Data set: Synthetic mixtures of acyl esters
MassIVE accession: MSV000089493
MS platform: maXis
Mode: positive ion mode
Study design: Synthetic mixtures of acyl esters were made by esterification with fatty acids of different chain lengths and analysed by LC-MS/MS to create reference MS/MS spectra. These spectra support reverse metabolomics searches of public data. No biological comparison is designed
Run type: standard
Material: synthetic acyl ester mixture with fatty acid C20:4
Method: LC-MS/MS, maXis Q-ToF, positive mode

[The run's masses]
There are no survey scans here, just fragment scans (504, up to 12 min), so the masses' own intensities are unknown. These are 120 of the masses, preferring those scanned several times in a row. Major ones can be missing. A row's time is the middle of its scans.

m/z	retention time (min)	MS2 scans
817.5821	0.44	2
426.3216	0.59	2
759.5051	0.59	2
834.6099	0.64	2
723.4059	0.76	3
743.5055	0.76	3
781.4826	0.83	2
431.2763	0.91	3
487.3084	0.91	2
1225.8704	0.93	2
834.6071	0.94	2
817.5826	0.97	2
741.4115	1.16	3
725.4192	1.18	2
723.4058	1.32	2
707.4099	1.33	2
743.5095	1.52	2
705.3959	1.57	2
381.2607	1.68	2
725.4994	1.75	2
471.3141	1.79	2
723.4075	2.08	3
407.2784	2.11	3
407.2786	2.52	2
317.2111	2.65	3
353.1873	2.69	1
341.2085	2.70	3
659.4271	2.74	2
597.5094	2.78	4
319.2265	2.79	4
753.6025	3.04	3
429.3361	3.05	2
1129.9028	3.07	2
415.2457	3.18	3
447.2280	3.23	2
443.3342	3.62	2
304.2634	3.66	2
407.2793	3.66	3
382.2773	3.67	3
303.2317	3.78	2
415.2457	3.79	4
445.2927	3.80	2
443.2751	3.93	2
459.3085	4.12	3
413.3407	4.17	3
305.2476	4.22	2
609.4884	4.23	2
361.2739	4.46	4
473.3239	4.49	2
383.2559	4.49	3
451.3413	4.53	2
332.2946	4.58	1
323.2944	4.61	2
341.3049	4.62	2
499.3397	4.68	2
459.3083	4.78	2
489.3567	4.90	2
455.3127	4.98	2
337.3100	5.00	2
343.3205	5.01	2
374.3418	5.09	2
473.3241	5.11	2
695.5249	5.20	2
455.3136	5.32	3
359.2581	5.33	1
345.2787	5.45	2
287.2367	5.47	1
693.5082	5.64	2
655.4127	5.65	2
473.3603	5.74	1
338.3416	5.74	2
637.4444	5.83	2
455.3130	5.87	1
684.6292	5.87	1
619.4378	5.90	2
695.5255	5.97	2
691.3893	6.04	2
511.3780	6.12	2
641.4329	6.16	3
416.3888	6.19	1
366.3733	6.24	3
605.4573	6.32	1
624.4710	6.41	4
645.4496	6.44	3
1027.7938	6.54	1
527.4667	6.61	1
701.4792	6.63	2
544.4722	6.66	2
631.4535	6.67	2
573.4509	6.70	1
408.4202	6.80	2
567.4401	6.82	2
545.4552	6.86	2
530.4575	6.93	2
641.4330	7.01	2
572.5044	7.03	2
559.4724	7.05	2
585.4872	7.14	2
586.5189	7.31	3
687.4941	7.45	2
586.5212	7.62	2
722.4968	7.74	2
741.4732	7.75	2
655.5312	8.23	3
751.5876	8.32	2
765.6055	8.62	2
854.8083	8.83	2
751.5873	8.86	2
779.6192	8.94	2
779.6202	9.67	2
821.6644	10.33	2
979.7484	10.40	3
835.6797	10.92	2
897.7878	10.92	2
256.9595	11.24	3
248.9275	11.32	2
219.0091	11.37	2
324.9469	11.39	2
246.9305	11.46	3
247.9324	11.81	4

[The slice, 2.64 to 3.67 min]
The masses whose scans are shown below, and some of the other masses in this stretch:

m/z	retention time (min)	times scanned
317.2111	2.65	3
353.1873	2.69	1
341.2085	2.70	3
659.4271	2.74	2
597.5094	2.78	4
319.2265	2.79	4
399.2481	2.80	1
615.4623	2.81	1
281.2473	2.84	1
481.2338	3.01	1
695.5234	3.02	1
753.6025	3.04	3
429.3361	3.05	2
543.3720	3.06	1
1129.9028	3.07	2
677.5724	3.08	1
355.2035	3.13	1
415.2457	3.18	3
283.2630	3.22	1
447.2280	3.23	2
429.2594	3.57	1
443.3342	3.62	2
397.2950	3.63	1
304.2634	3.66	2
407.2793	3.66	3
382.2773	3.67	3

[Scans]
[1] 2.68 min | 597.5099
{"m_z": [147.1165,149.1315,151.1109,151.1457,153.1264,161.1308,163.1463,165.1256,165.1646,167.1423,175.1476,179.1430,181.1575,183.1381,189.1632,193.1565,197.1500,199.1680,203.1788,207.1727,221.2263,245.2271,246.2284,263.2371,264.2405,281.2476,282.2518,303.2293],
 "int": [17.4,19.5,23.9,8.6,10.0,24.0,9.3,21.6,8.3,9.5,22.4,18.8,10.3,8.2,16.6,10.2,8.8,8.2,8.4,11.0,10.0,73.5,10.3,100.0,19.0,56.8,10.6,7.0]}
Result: Ion formula C36H69O6+; adduct and structure open. Likely class: Fatty Acyls.
Assigned peaks:
- 147.1165: C11H15+
- 151.1109: C10H15O+
- 153.1264: C10H17O+
- 167.1423: C11H19O+
- 175.1476: C13H19+
- 179.1430: C12H19O+
- 181.1575: C12H21O+
- 183.1381: C11H19O2+
- 189.1632: C14H21+
- 199.1680: C12H23O2+
- 203.1788: C15H23+
- 207.1727: C14H23O+
- 221.2263: C16H29+
- 263.2371: C18H31O+
- 281.2476: C18H33O2+

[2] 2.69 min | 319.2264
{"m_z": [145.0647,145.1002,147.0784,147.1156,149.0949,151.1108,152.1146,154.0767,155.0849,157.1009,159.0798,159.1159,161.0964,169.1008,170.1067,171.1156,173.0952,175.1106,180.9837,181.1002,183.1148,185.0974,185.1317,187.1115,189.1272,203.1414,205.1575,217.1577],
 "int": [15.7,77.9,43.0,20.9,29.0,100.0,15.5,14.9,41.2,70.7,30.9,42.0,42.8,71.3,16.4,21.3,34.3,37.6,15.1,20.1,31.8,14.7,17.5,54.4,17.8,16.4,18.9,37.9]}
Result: Tentatively the lipid FA 20:5;O (C20H30O3, [M+H]+).
Assigned peaks:
- 145.0647: C10H9O+
- 147.1156: C11H15+
- 149.0949: C10H13O+
- 151.1108: C10H15O+
- 154.0767: C12H10+•
- 155.0849: C12H11+
- 159.0798: C11H11O+
- 161.0964: C11H13O+
- 169.1008: C13H13+
- 171.1156: C13H15+
- 173.0952: C12H13O+
- 175.1106: C12H15O+
- 185.1317: C14H17+
- 187.1115: C13H15O+
- 189.1272: C13H17O+
- 203.1414: C14H19O+
- 205.1575: C14H21O+
- 217.1577: C15H21O+

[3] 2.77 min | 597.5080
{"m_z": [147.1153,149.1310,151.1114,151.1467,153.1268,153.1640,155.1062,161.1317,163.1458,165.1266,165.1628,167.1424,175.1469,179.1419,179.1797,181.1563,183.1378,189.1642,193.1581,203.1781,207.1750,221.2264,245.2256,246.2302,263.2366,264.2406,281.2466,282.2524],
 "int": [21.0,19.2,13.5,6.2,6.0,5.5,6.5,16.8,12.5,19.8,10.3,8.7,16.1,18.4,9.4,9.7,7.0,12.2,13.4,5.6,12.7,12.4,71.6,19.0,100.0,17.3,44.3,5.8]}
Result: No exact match. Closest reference: *OC(CC=CCCCCCCCC(=O)O)CCCCCC with * = one 18:1 acyl chain ([M+H]+ 563.5034), shifted by +34.0055 (+H2O2). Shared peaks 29, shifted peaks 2. Likely C36H68O6, observed as [M+H]+. Likely change: two hydroxyls across a double bond. The scaffold is a hypothesis.
Assigned peaks:
- 147.1153: C11H15+
- 151.1114: C10H15O+
- 151.1467: C11H19+
- 153.1268: C10H17O+
- 155.1062: C9H15O2+
- 165.1266: C11H17O+
- 165.1628: C12H21+
- 167.1424: C11H19O+
- 175.1469: C13H19+
- 179.1419: C12H19O+
- 179.1797: C13H23+
- 183.1378: C11H19O2+
- 193.1581: C13H21O+
- 203.1781: C15H23+
- 221.2264: C16H29+
- 245.2256: C18H29+
- 263.2366: C18H31O+

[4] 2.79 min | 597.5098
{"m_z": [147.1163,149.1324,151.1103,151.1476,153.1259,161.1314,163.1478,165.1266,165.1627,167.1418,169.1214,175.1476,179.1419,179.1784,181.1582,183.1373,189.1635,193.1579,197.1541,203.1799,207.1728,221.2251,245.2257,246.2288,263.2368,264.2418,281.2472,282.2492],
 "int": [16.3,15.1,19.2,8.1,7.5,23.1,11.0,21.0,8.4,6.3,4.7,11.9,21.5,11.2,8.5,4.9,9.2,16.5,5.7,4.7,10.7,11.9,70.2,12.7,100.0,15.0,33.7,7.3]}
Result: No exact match. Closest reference: *OC(CC=CCCCCCCCC(=O)O)CCCCCC with * = one 18:1 acyl chain ([M+H]+ 563.5034), shifted by +34.0055 (+H2O2). 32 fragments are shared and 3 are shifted. Likely C36H68O6, observed as [M+H]+. Likely change: two hydroxyls across a double bond. The formula is firmer than the structure.
Assigned peaks:
- 147.1163: C11H15+
- 151.1103: C10H15O+
- 151.1476: C11H19+
- 153.1259: C10H17O+
- 163.1478: C12H19+
- 165.1266: C11H17O+
- 165.1627: C12H21+
- 167.1418: C11H19O+
- 169.1214: C10H17O2+
- 175.1476: C13H19+
- 179.1419: C12H19O+
- 179.1784: C13H23+
- 181.1582: C12H21O+
- 183.1373: C11H19O2+
- 189.1635: C14H21+
- 193.1579: C13H21O+
- 221.2251: C16H29+
- 245.2257: C18H29+
- 263.2368: C18H31O+
- 281.2472: C18H33O2+

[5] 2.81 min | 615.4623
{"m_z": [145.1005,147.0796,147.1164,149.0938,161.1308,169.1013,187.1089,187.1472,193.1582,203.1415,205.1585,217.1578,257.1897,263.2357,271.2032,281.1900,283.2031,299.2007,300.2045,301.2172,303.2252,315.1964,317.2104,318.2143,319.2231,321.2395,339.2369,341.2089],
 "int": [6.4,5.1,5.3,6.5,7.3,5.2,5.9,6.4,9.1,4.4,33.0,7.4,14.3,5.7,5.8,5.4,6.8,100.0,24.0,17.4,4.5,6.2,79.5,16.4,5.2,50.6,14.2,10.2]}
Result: Likely formula C38H62O6 ([M+H]+, ion C38H63O6+).
Assigned peaks:
- 147.0796: C10H11O+
- 147.1164: C11H15+
- 169.1013: C13H13+
- 187.1472: C14H19+
- 193.1582: C13H21O+
- 203.1415: C14H19O+
- 205.1585: C14H21O+
- 217.1578: C15H21O+
- 257.1897: C18H25O+
- 263.2357: C18H31O+
- 281.1900: C20H25O+
- 299.2007: C20H27O2+
- 317.2104: C20H29O3+
- 341.2089: C22H29O3+

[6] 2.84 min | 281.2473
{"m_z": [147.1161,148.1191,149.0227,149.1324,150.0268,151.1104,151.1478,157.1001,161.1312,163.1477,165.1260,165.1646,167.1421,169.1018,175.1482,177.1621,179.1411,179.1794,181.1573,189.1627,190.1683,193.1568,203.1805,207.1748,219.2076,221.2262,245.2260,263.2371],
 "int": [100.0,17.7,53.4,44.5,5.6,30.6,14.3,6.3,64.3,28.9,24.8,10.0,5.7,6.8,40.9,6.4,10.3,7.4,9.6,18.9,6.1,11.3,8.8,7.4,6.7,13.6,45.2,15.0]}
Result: Likely formula C18H32O2 ([M+H]+, ion C18H33O2+).
Assigned peaks:
- 147.1161: C11H15+
- 151.1104: C10H15O+
- 151.1478: C11H19+
- 163.1477: C12H19+
- 165.1260: C11H17O+
- 167.1421: C11H19O+
- 179.1794: C13H23+
- 181.1573: C12H21O+
- 221.2262: C16H29+
- 245.2260: C18H29+
- 263.2371: C18H31O+

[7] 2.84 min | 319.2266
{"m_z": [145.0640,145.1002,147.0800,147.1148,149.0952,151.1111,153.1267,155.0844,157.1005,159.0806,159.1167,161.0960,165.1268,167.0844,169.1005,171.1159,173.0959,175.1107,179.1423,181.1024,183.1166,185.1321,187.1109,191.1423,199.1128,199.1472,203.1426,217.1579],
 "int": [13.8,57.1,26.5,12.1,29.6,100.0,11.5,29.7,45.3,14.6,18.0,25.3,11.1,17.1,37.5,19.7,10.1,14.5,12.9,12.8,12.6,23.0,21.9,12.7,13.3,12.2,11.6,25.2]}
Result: Ion formula C20H31O3+; adduct and structure open.
Assigned peaks:
- 145.0640: C10H9O+
- 147.0800: C10H11O+
- 149.0952: C10H13O+
- 151.1111: C10H15O+
- 153.1267: C10H17O+
- 155.0844: C12H11+
- 159.0806: C11H11O+
- 161.0960: C11H13O+
- 165.1268: C11H17O+
- 167.0844: C13H11+
- 169.1005: C13H13+
- 171.1159: C13H15+
- 173.0959: C12H13O+
- 175.1107: C12H15O+
- 179.1423: C12H19O+
- 185.1321: C14H17+
- 187.1109: C13H15O+
- 191.1423: C13H19O+
- 199.1472: C15H19+
- 203.1426: C14H19O+
- 217.1579: C15H21O+

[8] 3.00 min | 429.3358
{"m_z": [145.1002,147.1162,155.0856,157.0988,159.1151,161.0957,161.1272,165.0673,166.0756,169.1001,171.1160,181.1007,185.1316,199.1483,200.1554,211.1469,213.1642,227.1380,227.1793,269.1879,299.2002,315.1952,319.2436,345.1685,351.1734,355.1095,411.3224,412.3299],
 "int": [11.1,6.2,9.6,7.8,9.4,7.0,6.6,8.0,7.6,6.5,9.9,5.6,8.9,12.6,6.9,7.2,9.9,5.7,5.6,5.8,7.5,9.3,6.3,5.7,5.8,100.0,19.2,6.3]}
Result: Ion formula C28H45O3+; adduct and structure open.

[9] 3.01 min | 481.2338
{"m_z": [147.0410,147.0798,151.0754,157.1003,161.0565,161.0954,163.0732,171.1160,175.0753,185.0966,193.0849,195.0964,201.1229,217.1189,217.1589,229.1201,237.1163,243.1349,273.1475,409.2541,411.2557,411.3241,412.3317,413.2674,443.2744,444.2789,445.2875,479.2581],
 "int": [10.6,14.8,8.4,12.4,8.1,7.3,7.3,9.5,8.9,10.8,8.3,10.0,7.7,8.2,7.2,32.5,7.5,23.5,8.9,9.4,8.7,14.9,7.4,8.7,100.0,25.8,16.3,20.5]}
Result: Fragments with one fitting formula: 171.1160 C13H15+, 151.0754 C9H11O2+.

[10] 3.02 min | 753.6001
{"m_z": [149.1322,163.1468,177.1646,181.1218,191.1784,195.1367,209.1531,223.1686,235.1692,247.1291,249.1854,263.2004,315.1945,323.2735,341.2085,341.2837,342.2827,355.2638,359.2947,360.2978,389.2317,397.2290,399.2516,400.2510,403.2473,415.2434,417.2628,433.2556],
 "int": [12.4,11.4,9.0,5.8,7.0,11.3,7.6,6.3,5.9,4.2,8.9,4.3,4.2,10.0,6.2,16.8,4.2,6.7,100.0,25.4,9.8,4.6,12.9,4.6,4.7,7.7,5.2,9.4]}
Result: Ion formula C48H81O6+; adduct and structure open. Likely class: Steroids and steroid derivatives.
Assigned peaks:
- 163.1468: C12H19+
- 181.1218: C11H17O2+
- 191.1784: C14H23+
- 195.1367: C12H19O2+
- 209.1531: C13H21O2+
- 223.1686: C14H23O2+
- 235.1692: C15H23O2+
- 263.2004: C17H27O2+
- 315.1945: C20H27O3+
- 323.2735: C24H35+
- 341.2085: C22H29O3+
- 341.2837: C24H37O+
- 359.2947: C24H39O2+
- 389.2317: C23H33O5+
- 399.2516: C25H35O4+
- 403.2473: C24H35O5+
- 417.2628: C25H37O5+
- 433.2556: C25H37O6+

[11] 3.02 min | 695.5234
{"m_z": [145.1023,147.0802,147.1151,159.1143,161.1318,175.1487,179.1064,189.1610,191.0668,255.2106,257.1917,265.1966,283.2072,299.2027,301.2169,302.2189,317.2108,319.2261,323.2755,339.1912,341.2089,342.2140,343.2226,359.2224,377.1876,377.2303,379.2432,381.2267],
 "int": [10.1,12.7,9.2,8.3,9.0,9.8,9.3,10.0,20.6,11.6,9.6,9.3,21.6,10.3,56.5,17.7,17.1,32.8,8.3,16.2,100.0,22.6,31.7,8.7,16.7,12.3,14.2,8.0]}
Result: Best ion formula, uncertain: C42H72NaO6+.
Assigned peaks:
- 147.0802: C10H11O+
- 179.1064: C11H15O2+
- 191.0668: C9H12NaO3+
- 255.2106: C19H27+
- 317.2108: C20H29O3+
- 319.2261: C20H31O3+
- 339.1912: C20H28NaO3+
- 343.2226: C20H32NaO3+
- 377.2303: C22H33O5+
- 379.2432: C20H36NaO5+
- 381.2267: C21H33O6+

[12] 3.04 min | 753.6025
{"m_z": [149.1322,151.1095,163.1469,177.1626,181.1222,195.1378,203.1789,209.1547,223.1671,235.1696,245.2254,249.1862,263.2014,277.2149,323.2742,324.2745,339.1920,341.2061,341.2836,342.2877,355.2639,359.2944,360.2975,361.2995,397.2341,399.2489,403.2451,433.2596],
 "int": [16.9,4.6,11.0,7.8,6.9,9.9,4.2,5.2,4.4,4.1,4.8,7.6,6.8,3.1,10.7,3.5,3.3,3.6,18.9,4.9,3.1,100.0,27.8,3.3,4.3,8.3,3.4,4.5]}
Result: Ion formula C48H81O6+; adduct and structure open. Likely class: Steroids and steroid derivatives.
Assigned peaks:
- 163.1469: C12H19+
- 177.1626: C13H21+
- 181.1222: C11H17O2+
- 195.1378: C12H19O2+
- 203.1789: C15H23+
- 245.2254: C18H29+
- 341.2836: C24H37O+
- 359.2944: C24H39O2+

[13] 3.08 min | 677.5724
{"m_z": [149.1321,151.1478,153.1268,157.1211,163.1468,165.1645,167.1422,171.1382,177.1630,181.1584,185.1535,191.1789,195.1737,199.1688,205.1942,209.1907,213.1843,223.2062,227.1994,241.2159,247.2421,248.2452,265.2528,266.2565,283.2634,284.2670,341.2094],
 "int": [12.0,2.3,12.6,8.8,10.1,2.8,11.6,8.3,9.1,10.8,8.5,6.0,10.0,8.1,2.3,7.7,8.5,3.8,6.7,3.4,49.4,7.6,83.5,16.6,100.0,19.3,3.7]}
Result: Best ion formula, uncertain: C42H77O6+. This scan alone may not settle the call.
Assigned peaks:
- 153.1268: C10H17O+
- 157.1211: C9H17O2+
- 163.1468: C12H19+
- 167.1422: C11H19O+
- 171.1382: C10H19O2+
- 177.1630: C13H21+
- 181.1584: C12H21O+
- 185.1535: C11H21O2+
- 191.1789: C14H23+
- 195.1737: C13H23O+
- 199.1688: C12H23O2+
- 213.1843: C13H25O2+
- 227.1994: C14H27O2+
- 247.2421: C18H31+
- 265.2528: C18H33O+
- 283.2634: C18H35O2+

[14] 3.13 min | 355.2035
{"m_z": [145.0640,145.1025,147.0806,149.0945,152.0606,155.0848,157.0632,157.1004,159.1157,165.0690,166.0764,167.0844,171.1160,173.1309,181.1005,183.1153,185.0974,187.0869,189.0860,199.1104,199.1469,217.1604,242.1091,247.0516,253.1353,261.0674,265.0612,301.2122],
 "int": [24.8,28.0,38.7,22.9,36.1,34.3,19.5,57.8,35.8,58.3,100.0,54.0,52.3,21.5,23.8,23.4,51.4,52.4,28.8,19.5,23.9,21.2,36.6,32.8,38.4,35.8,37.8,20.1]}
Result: Fragments with one fitting formula: 171.1160 C13H15+, 155.0848 C12H11+.

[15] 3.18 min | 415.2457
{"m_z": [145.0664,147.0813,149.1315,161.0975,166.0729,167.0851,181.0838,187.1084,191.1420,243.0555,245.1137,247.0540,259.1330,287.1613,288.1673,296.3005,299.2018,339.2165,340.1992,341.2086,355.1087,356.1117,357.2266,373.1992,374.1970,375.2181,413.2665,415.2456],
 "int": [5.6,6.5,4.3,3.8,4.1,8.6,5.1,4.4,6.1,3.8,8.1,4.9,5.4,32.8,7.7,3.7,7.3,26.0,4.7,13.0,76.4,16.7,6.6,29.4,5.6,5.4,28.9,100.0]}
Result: Best ion formula, uncertain: C23H36NaO5+. This scan alone may not settle the call.

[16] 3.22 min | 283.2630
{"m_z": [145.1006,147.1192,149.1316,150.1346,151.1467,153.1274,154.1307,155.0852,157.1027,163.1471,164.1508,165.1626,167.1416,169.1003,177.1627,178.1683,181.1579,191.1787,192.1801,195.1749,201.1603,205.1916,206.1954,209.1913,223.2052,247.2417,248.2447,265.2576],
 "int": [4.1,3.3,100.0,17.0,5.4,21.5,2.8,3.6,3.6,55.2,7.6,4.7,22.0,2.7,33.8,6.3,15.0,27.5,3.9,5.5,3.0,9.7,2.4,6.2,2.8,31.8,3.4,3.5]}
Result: Likely formula C18H34O2 ([M+H]+, ion C18H35O2+). Likely class: Fatty Acyls.
Assigned peaks:
- 151.1467: C11H19+
- 153.1274: C10H17O+
- 165.1626: C12H21+
- 167.1416: C11H19O+
- 181.1579: C12H21O+
- 247.2417: C18H31+

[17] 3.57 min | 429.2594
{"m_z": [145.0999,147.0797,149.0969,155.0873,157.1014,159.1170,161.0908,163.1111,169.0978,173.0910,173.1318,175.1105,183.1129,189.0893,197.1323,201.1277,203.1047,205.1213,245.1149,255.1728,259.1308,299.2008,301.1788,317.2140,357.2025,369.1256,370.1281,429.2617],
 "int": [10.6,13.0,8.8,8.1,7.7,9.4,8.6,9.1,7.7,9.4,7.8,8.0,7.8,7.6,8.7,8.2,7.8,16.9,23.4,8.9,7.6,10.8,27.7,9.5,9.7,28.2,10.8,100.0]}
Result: Fragments with one fitting formula: 173.1318 C13H17+, 173.0910 C7H13N2O3+, 163.1111 C11H15O+, 161.0908 C6H13N2O3+.

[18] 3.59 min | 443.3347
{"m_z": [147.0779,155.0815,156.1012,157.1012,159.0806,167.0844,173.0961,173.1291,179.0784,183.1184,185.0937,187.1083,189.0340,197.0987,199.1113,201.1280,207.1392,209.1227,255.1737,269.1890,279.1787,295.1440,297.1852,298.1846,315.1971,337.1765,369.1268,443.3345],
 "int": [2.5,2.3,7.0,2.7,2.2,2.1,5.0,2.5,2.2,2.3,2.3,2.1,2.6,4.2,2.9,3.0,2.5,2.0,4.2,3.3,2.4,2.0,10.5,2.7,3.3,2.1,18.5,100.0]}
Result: Fragments with one fitting formula: 156.1012 C8H14NO2+, 155.0815 C7H11N2O2+.

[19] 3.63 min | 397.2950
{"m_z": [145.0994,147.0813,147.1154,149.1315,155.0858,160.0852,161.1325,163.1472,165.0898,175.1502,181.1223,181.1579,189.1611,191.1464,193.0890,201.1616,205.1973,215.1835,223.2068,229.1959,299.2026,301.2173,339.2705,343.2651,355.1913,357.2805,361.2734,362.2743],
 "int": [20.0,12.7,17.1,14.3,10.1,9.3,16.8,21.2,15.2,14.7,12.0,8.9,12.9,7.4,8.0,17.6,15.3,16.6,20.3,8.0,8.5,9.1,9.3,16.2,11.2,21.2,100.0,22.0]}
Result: Best ion formula, uncertain: C23H41O5+.
Assigned peaks:
- 147.1154: C11H15+
- 155.0858: C12H11+
- 163.1472: C12H19+
- 165.0898: C10H13O2+
- 181.1223: C11H17O2+
- 181.1579: C12H21O+
- 361.2734: C23H37O3+

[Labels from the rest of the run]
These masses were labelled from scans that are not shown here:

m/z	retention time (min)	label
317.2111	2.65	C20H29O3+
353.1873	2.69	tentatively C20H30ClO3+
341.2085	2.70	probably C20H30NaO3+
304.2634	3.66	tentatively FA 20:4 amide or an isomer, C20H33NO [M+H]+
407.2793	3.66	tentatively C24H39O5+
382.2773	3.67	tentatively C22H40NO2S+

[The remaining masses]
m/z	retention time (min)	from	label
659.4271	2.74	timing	probably [2M+Na]+ of the molecule that gives 319.2265 (tentatively FA 20:5;O)
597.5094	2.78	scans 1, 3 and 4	probably C36H68O6 [M+H]+
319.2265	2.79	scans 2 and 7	tentatively FA 20:5;O, C20H30O3 [M+H]+
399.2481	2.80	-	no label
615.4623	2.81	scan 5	probably C38H62O6 [M+H]+
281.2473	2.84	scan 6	probably C18H32O2 [M+H]+
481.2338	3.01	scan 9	no label
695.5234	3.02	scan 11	tentatively C42H72NaO6+
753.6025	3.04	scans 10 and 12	C48H81O6+
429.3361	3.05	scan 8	probably C28H45O3+
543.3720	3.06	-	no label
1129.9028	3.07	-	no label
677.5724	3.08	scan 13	tentatively C42H77O6+
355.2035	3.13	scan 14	no label
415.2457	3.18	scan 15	tentatively C23H36NaO5+
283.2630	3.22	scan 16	probably C18H34O2 [M+H]+
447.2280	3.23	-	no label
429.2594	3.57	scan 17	no label
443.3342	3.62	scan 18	no label
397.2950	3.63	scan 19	tentatively C23H41O5+

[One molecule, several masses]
- At 2.79 min, 2 masses probably come from one molecule, tentatively FA 20:5;O (C20H30O3): 319.2265 [M+H]+ and 659.4271 [2M+Na]+.